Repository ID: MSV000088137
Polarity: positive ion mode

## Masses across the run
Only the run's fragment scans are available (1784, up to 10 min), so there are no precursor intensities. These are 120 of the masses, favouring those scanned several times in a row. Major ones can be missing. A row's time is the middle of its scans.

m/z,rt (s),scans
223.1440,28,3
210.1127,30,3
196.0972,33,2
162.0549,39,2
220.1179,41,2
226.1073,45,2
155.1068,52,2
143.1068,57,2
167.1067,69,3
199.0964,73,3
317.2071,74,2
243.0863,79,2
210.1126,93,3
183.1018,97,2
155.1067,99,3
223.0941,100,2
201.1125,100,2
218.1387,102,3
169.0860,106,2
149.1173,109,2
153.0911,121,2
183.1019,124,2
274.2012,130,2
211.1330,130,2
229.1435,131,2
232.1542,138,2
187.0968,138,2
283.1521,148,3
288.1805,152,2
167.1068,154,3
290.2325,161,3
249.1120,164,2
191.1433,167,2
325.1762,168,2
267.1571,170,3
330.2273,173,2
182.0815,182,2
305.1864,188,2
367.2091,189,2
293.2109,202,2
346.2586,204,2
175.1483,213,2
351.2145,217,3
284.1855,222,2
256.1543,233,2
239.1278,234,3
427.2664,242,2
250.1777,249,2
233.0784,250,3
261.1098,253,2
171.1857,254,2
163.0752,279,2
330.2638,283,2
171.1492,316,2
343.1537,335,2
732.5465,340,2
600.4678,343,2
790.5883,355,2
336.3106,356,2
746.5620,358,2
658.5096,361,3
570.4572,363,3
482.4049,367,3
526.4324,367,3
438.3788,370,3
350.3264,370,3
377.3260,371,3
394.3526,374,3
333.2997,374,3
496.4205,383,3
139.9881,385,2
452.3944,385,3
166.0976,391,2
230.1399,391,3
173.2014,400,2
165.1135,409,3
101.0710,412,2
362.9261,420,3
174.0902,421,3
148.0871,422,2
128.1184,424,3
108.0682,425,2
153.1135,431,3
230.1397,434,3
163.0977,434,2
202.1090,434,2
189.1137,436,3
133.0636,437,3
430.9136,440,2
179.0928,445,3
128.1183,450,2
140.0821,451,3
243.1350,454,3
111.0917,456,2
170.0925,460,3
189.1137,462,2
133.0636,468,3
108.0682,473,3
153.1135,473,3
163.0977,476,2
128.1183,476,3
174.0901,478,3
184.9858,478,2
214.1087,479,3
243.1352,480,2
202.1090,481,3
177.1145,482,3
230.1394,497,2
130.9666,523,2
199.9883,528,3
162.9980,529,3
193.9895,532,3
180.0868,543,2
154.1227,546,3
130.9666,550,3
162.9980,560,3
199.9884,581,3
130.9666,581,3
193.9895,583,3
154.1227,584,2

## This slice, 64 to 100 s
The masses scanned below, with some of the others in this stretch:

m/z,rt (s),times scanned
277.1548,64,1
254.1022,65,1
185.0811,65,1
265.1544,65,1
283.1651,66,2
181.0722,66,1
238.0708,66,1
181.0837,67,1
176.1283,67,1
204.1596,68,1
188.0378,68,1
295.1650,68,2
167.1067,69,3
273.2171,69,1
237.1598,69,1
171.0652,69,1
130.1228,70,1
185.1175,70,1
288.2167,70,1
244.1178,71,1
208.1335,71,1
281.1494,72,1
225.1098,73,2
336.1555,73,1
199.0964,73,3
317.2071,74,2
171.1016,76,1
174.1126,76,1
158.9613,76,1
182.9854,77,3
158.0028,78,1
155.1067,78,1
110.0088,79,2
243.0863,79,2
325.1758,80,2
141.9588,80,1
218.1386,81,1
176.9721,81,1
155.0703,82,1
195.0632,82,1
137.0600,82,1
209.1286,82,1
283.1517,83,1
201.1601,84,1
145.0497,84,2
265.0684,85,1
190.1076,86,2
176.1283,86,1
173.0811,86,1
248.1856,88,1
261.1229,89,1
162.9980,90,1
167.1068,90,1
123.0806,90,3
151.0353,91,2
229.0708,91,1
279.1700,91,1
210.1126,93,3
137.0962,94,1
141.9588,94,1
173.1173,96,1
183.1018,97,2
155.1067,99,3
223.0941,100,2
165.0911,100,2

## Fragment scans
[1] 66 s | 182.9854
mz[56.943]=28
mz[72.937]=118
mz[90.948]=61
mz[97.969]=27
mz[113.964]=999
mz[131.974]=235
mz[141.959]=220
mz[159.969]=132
Likely inorganic or metal-containing ion. (p = 0.80)

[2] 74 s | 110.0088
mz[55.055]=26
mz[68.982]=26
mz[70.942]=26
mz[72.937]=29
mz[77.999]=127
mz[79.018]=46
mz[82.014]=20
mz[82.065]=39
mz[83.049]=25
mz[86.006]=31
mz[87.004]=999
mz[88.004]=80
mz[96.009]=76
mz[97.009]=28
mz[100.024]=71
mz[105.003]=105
Likely magnesium adduct ion: MgC3H4NO2+. (p = 0.94)

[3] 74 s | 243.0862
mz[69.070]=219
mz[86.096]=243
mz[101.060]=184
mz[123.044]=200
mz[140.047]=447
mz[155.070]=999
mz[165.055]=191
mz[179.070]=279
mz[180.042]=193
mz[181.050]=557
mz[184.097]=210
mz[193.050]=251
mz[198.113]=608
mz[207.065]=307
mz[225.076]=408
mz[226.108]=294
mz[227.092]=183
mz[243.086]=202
Losses from the precursor: H2O to 225.076, 2 H2O to 207.065, CH2O2 + H2O to 179.070. Small ions: 155.070 C8H11O3+, 123.044 C7H7O2+, 101.060 C5H9O2+, 69.070 C5H9+. Formula: undetermined. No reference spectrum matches.

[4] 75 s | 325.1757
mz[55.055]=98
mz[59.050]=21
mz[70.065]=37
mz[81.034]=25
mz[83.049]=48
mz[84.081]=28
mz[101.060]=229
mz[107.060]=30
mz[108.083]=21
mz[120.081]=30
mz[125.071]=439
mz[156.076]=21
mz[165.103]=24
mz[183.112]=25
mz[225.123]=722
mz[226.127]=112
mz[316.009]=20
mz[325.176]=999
Best ion formula, uncertain: C16H25N2O5+. A better scan would help confirm this. (p = 0.70).
Peak assignments: 55.055 C4H7+; 70.065 C4H8N+; 83.049 C5H7O+; 101.060 C5H9O2+; 107.060 C6H7N2+; 120.081 C8H10N+; 125.071 C6H9N2O+; 225.123 C11H17N2O3+; 325.176 C16H25N2O5+ precursor

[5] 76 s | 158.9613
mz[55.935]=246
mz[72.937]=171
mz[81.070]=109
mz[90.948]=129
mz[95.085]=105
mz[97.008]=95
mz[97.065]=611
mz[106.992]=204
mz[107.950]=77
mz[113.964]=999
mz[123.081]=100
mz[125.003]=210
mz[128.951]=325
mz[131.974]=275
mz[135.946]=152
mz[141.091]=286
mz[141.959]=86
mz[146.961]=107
Likely salt cluster ion. (p = 0.80)

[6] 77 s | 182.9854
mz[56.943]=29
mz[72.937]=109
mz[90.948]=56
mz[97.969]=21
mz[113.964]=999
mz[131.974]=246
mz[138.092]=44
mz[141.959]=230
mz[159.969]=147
Likely inorganic or metal-containing ion. (p = 0.80)

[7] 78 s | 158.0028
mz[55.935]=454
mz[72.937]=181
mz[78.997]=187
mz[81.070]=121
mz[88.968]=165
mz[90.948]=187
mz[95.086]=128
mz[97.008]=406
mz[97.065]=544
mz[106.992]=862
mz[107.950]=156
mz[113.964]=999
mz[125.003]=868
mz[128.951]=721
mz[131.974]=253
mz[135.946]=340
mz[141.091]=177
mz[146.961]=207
Likely iron adduct ion: FeC5H10O2+. (p = 0.97)

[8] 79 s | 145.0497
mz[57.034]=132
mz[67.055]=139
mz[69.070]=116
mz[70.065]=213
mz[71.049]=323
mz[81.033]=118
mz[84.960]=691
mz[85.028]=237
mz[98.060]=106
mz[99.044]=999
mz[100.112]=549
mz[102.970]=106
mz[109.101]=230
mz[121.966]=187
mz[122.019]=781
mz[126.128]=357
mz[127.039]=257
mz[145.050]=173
Losses from the precursor: H2O to 127.039, CH2O2 to 99.044, C2H4O2 to 85.028, C2H2O3 to 71.049. Small ions: 127.039 C6H7O3+, 99.044 C5H7O2+, 85.028 C4H5O2+, 81.033 C5H5O+, 71.049 C4H7O+, 69.070 C5H9+, 67.055 C5H7+, 57.034 C3H5O+. Formula: undetermined. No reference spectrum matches.

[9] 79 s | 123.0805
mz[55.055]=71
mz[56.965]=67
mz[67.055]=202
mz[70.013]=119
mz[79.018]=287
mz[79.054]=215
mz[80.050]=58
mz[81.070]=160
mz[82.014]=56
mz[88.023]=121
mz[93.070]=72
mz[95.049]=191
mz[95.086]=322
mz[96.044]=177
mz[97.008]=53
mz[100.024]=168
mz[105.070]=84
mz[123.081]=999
Ion C8H11O+, likely [M+H]+ of C8H10O; structure open. (p = 0.83).
Structure candidates for C8H10O [M+H]+, most likely first: 1-Phenylethanol, CC(O)c1ccccc1, p=0.12; 2-Phenylethanol, OCCc1ccccc1, p=0.05; 2-Methylbenzyl alcohol, Cc1ccccc1CO, p=0.05; none of these, p=0.78
Peak assignments: 55.055 C4H7+; 67.055 C5H7+; 79.018 C5H3O+; 79.054 C6H7+; 81.070 C6H9+; 93.070 C7H9+; 95.049 C6H7O+; 95.086 C7H11+; 105.070 C8H9+; 123.081 C8H11O+ precursor

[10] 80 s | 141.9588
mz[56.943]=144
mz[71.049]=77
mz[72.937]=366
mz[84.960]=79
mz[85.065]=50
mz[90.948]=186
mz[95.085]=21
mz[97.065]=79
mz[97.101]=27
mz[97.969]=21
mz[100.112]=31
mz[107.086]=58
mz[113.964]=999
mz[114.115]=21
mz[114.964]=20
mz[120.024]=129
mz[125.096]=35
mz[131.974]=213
Likely inorganic or metal-containing ion. (p = 0.80)

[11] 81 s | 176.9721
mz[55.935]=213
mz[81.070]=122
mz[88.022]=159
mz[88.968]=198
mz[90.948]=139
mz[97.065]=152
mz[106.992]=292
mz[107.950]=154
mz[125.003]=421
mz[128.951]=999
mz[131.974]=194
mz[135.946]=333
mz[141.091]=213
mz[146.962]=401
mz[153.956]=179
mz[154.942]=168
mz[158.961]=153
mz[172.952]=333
Likely inorganic or metal-containing ion. (p = 0.80)

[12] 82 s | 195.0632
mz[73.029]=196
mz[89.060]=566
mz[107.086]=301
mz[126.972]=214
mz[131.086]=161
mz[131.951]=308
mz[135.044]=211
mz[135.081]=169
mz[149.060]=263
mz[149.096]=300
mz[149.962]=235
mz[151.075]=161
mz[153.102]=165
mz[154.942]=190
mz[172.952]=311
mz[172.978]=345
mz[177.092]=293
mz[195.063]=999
Small ions: 89.060 C4H9O2+, 73.029 C3H5O2+. Commonly read as 89.060 (polyethylene glycol unit), though other structures fit. Formula: undetermined. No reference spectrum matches.

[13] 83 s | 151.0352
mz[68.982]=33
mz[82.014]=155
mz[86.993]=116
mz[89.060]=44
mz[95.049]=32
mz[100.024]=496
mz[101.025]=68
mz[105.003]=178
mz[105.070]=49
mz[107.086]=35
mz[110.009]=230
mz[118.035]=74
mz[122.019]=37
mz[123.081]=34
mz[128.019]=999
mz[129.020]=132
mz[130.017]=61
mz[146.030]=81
Likely magnesium adduct ion: MgC5H7N2O2+. (p = 0.79)

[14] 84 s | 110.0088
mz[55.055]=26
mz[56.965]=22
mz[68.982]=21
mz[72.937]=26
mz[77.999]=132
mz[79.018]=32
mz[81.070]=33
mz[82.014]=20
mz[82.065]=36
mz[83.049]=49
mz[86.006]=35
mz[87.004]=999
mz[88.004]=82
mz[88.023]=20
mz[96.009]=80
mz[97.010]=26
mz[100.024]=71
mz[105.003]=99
Likely magnesium adduct ion: MgC3H4NO2+. (p = 0.94)

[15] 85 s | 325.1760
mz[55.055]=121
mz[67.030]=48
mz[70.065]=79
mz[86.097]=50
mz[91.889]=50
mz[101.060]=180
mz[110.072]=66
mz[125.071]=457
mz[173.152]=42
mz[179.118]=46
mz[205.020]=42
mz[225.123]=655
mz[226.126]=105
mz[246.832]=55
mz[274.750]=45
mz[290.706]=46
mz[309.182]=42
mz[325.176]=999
Ion C16H25N2O5+, likely [M+H]+ of C16H24N2O5; structure open. A better scan would help confirm this. (p = 0.73).
Peak assignments: 55.055 C4H7+; 70.065 C4H8N+; 86.097 C5H12N+; 101.060 C5H9O2+; 125.071 C6H9N2O+; 179.118 C10H15N2O+; 225.123 C11H17N2O3+; 325.176 C16H25N2O5+ precursor

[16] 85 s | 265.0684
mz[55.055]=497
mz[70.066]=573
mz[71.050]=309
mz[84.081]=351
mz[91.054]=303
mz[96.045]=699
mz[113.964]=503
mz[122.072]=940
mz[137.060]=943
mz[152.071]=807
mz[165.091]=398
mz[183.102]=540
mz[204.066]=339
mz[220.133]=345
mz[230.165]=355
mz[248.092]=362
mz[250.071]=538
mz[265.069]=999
Small ions: 165.091 C10H13O2+, 137.060 C8H9O2+, 122.072 C6H8N3+, 96.045 C5H6NO+, 91.054 C7H7+, 84.081 C5H10N+, 71.050 C4H7O+, 70.066 C4H8N+, 55.055 C4H7+. Commonly read as 91.054 (benzyl or tropylium), 84.081 (lysine or pipecolate immonium), 70.066 (proline immonium), though other structures fit. Formula: undetermined. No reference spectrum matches.

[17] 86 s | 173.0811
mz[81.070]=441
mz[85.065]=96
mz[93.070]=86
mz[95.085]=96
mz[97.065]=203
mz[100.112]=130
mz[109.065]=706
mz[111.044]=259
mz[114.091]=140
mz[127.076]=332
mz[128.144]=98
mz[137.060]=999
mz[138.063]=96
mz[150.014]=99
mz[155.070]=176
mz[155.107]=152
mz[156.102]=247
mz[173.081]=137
Ion C8H13O4+, likely [M+H]+ of C8H12O4; structure open. (p = 0.81).
Peak assignments: 81.070 C6H9+; 85.065 C5H9O+; 93.070 C7H9+; 95.085 C7H11+; 97.065 C6H9O+; 109.065 C7H9O+; 111.044 C6H7O2+; 127.076 C7H11O2+; 137.060 C8H9O2+; 155.070 C8H11O3+; 173.081 C8H13O4+ precursor

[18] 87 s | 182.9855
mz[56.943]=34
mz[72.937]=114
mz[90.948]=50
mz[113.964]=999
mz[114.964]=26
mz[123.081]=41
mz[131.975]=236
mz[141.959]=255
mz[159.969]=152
Likely inorganic or metal-containing ion. (p = 0.80)

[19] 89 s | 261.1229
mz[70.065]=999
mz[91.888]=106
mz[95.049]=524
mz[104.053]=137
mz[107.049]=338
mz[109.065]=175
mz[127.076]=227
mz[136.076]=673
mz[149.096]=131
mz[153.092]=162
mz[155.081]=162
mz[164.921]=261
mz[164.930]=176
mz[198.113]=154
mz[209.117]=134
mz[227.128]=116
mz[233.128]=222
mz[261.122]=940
Likely cyclo(tyrosyl-prolyl), O=C1NC(Cc2ccc(O)cc2)C(=O)N2CCCC12 or a close isomer (C14H16N2O3, [M+H]+). (p = 0.79).
Peak assignments: 70.065 C4H8N+; 95.049 C6H7O+; 107.049 C7H7O+; 109.065 C7H9O+; 127.076 C7H11O2+; 136.076 C8H10NO+; 149.096 C10H13O+; 153.092 C9H13O2+; 155.081 C7H11N2O2+; 233.128 C13H17N2O2+; 261.122 C14H17N2O3+ precursor

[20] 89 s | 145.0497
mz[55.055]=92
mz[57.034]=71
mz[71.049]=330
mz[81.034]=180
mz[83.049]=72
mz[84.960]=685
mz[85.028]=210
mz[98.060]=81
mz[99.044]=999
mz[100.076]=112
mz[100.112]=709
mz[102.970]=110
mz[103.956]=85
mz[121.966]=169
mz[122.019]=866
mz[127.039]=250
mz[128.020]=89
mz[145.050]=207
Ion formula C6H9O4+; adduct and structure open. Much of the strong signal is not assigned to this ion.

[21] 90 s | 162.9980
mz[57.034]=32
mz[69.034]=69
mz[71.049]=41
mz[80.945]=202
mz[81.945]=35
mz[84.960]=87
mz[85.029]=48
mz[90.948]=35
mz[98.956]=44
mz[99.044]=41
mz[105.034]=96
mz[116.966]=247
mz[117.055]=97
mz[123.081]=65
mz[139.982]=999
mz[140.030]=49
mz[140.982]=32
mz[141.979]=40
Likely inorganic or metal-containing ion. (p = 0.80)

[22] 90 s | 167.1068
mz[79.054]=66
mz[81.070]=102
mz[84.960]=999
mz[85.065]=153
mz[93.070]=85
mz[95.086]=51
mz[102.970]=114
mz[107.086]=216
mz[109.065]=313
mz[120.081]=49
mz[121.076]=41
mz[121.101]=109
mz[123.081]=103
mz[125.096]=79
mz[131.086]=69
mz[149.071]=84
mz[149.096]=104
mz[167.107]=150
Ion C10H15O2+, likely [M+H]+ of C10H14O2; structure open.

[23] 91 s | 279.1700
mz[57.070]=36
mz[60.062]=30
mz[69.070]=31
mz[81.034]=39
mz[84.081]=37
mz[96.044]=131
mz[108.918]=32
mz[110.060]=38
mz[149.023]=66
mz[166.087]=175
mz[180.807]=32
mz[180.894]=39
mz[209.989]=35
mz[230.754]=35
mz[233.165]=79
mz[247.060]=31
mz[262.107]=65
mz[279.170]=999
Best ion formula, uncertain: C15H23N2O3+. (p = 0.79).
Peak assignments: 57.070 C4H9+; 69.070 C5H9+; 81.034 C5H5O+; 84.081 C5H10N+; 96.044 C5H6NO+; 110.060 C6H8NO+; 149.023 C8H5O3+; 166.087 C9H12NO2+; 233.165 C14H21N2O+; 279.170 C15H23N2O3+ precursor

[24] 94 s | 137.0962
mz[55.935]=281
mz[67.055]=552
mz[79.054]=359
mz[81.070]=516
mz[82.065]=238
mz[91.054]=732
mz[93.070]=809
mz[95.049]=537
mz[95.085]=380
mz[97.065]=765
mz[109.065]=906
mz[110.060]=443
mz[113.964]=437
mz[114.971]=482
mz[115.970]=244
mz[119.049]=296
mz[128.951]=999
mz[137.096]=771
Ion formula C9H13O+; adduct and structure open. (p = 1.00).
Peak assignments: 67.055 C5H7+; 79.054 C6H7+; 81.070 C6H9+; 91.054 C7H7+; 93.070 C7H9+; 95.049 C6H7O+; 95.085 C7H11+; 97.065 C6H9O+; 109.065 C7H9O+; 137.096 C9H13O+ precursor

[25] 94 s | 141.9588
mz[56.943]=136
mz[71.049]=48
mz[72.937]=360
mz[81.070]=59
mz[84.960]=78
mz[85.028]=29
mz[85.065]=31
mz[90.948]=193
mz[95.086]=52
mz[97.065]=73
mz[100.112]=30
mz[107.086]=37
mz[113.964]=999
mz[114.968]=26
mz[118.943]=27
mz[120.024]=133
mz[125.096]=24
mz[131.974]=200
Likely inorganic or metal-containing ion. (p = 0.80)

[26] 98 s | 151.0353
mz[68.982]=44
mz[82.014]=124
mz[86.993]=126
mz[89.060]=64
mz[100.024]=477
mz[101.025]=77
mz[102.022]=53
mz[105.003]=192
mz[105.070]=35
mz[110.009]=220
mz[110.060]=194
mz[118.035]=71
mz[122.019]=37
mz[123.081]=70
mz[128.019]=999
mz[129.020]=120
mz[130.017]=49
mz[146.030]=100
Likely magnesium adduct ion: MgC5H7N2O2+. (p = 0.79)

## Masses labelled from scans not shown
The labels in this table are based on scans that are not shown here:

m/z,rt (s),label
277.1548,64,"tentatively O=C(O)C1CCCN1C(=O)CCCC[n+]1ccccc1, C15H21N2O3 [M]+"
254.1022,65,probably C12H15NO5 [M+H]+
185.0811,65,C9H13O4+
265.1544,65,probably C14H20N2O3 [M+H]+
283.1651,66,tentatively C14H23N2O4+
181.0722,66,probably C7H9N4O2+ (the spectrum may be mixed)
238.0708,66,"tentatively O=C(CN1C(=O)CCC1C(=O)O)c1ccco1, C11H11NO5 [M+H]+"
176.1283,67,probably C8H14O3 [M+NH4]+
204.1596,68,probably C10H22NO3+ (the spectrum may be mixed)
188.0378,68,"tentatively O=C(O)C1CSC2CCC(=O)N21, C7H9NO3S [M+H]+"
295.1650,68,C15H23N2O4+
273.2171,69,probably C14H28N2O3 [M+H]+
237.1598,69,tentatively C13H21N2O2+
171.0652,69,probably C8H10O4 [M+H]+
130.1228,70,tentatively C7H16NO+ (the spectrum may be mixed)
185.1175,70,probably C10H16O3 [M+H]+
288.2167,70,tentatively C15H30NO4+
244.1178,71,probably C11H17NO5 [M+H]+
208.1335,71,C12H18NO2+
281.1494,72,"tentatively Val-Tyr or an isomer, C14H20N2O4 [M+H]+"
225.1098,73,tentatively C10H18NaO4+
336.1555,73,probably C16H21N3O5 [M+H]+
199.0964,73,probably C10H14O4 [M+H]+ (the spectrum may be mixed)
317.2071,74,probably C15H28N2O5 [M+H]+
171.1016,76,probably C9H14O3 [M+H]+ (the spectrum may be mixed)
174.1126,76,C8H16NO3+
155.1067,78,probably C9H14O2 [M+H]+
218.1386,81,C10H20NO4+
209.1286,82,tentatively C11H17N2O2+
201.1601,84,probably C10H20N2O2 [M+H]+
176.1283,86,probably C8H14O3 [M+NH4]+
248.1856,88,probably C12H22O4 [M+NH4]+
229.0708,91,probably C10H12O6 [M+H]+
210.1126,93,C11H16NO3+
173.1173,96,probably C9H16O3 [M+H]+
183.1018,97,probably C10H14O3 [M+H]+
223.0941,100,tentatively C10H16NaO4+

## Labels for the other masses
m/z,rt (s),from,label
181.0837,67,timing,probably [M+Na]+ of the molecule that gives 176.1283 (C8H14O3)
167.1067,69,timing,probably [M+H-H2O]+ of the molecule that gives 185.1175 (C10H16O3)
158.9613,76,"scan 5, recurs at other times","probably a salt cluster ion (perhaps background, or a peak's tail)"
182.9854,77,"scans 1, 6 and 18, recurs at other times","probably an inorganic or metal-containing ion (perhaps background, or a peak's tail)"
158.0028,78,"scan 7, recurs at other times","probably an iron adduct ion (perhaps background, or a peak's tail)"
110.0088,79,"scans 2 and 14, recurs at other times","probably a magnesium adduct ion (perhaps background, or a peak's tail)"
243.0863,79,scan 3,unknown
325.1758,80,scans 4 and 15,probably C16H24N2O5 [M+H]+
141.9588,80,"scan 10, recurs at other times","probably an inorganic or metal-containing ion (perhaps background, or a peak's tail)"
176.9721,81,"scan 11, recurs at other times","probably an inorganic or metal-containing ion (perhaps background, or a peak's tail)"
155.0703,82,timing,probably [M+H-H2O]+ of the molecule that gives 173.0811 (C8H12O4)
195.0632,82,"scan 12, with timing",probably [M+Na]+ of the molecule that gives 173.0811 (C8H12O4)
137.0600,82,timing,probably [M+H-2H2O]+ of the molecule that gives 173.0811 (C8H12O4)
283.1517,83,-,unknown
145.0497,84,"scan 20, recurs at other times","probably C6H9O4+ (the spectrum may be mixed) (perhaps background, or a peak's tail)"
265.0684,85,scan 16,unknown
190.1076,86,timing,probably [M+NH4]+ of the molecule that gives 173.0811 (C8H12O4)
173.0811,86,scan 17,probably C8H12O4 [M+H]+
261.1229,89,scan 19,"likely cyclo(tyrosyl-prolyl) or an isomer, C14H16N2O3 [M+H]+"
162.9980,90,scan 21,probably an inorganic or metal-containing ion
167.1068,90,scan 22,probably C10H14O2 [M+H]+
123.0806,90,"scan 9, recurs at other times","probably C8H10O [M+H]+ (perhaps background, or a peak's tail)"
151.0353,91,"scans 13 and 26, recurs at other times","probably a magnesium adduct ion (perhaps background, or a peak's tail)"
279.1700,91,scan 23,tentatively C15H23N2O3+
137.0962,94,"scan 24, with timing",probably [M+H-2H2O]+ of the molecule that gives 173.1173 (C9H16O3)
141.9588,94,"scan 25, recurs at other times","probably an inorganic or metal-containing ion (perhaps background, or a peak's tail)"
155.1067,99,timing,probably [M+H-H2O]+ of the molecule that gives 173.1173 (C9H16O3)
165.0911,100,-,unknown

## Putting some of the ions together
- At 67 s, 2 masses probably come from one molecule, C8H14O3: 176.1283 [M+NH4]+ and 181.0837 [M+Na]+.
- At 70 s, 2 masses probably come from one molecule, C10H16O3: 185.1175 [M+H]+ and 167.1067 [M+H-H2O]+.
- At 86 s, 5 masses probably come from one molecule, C8H12O4: 173.0811 [M+H]+, 195.0632 [M+Na]+, 190.1076 [M+NH4]+, 155.0703 [M+H-H2O]+ and 137.0600 [M+H-2H2O]+.
- At 96 s, 3 masses probably come from one molecule, C9H16O3: 173.1173 [M+H]+, 155.1067 [M+H-H2O]+ and 137.0962 [M+H-2H2O]+.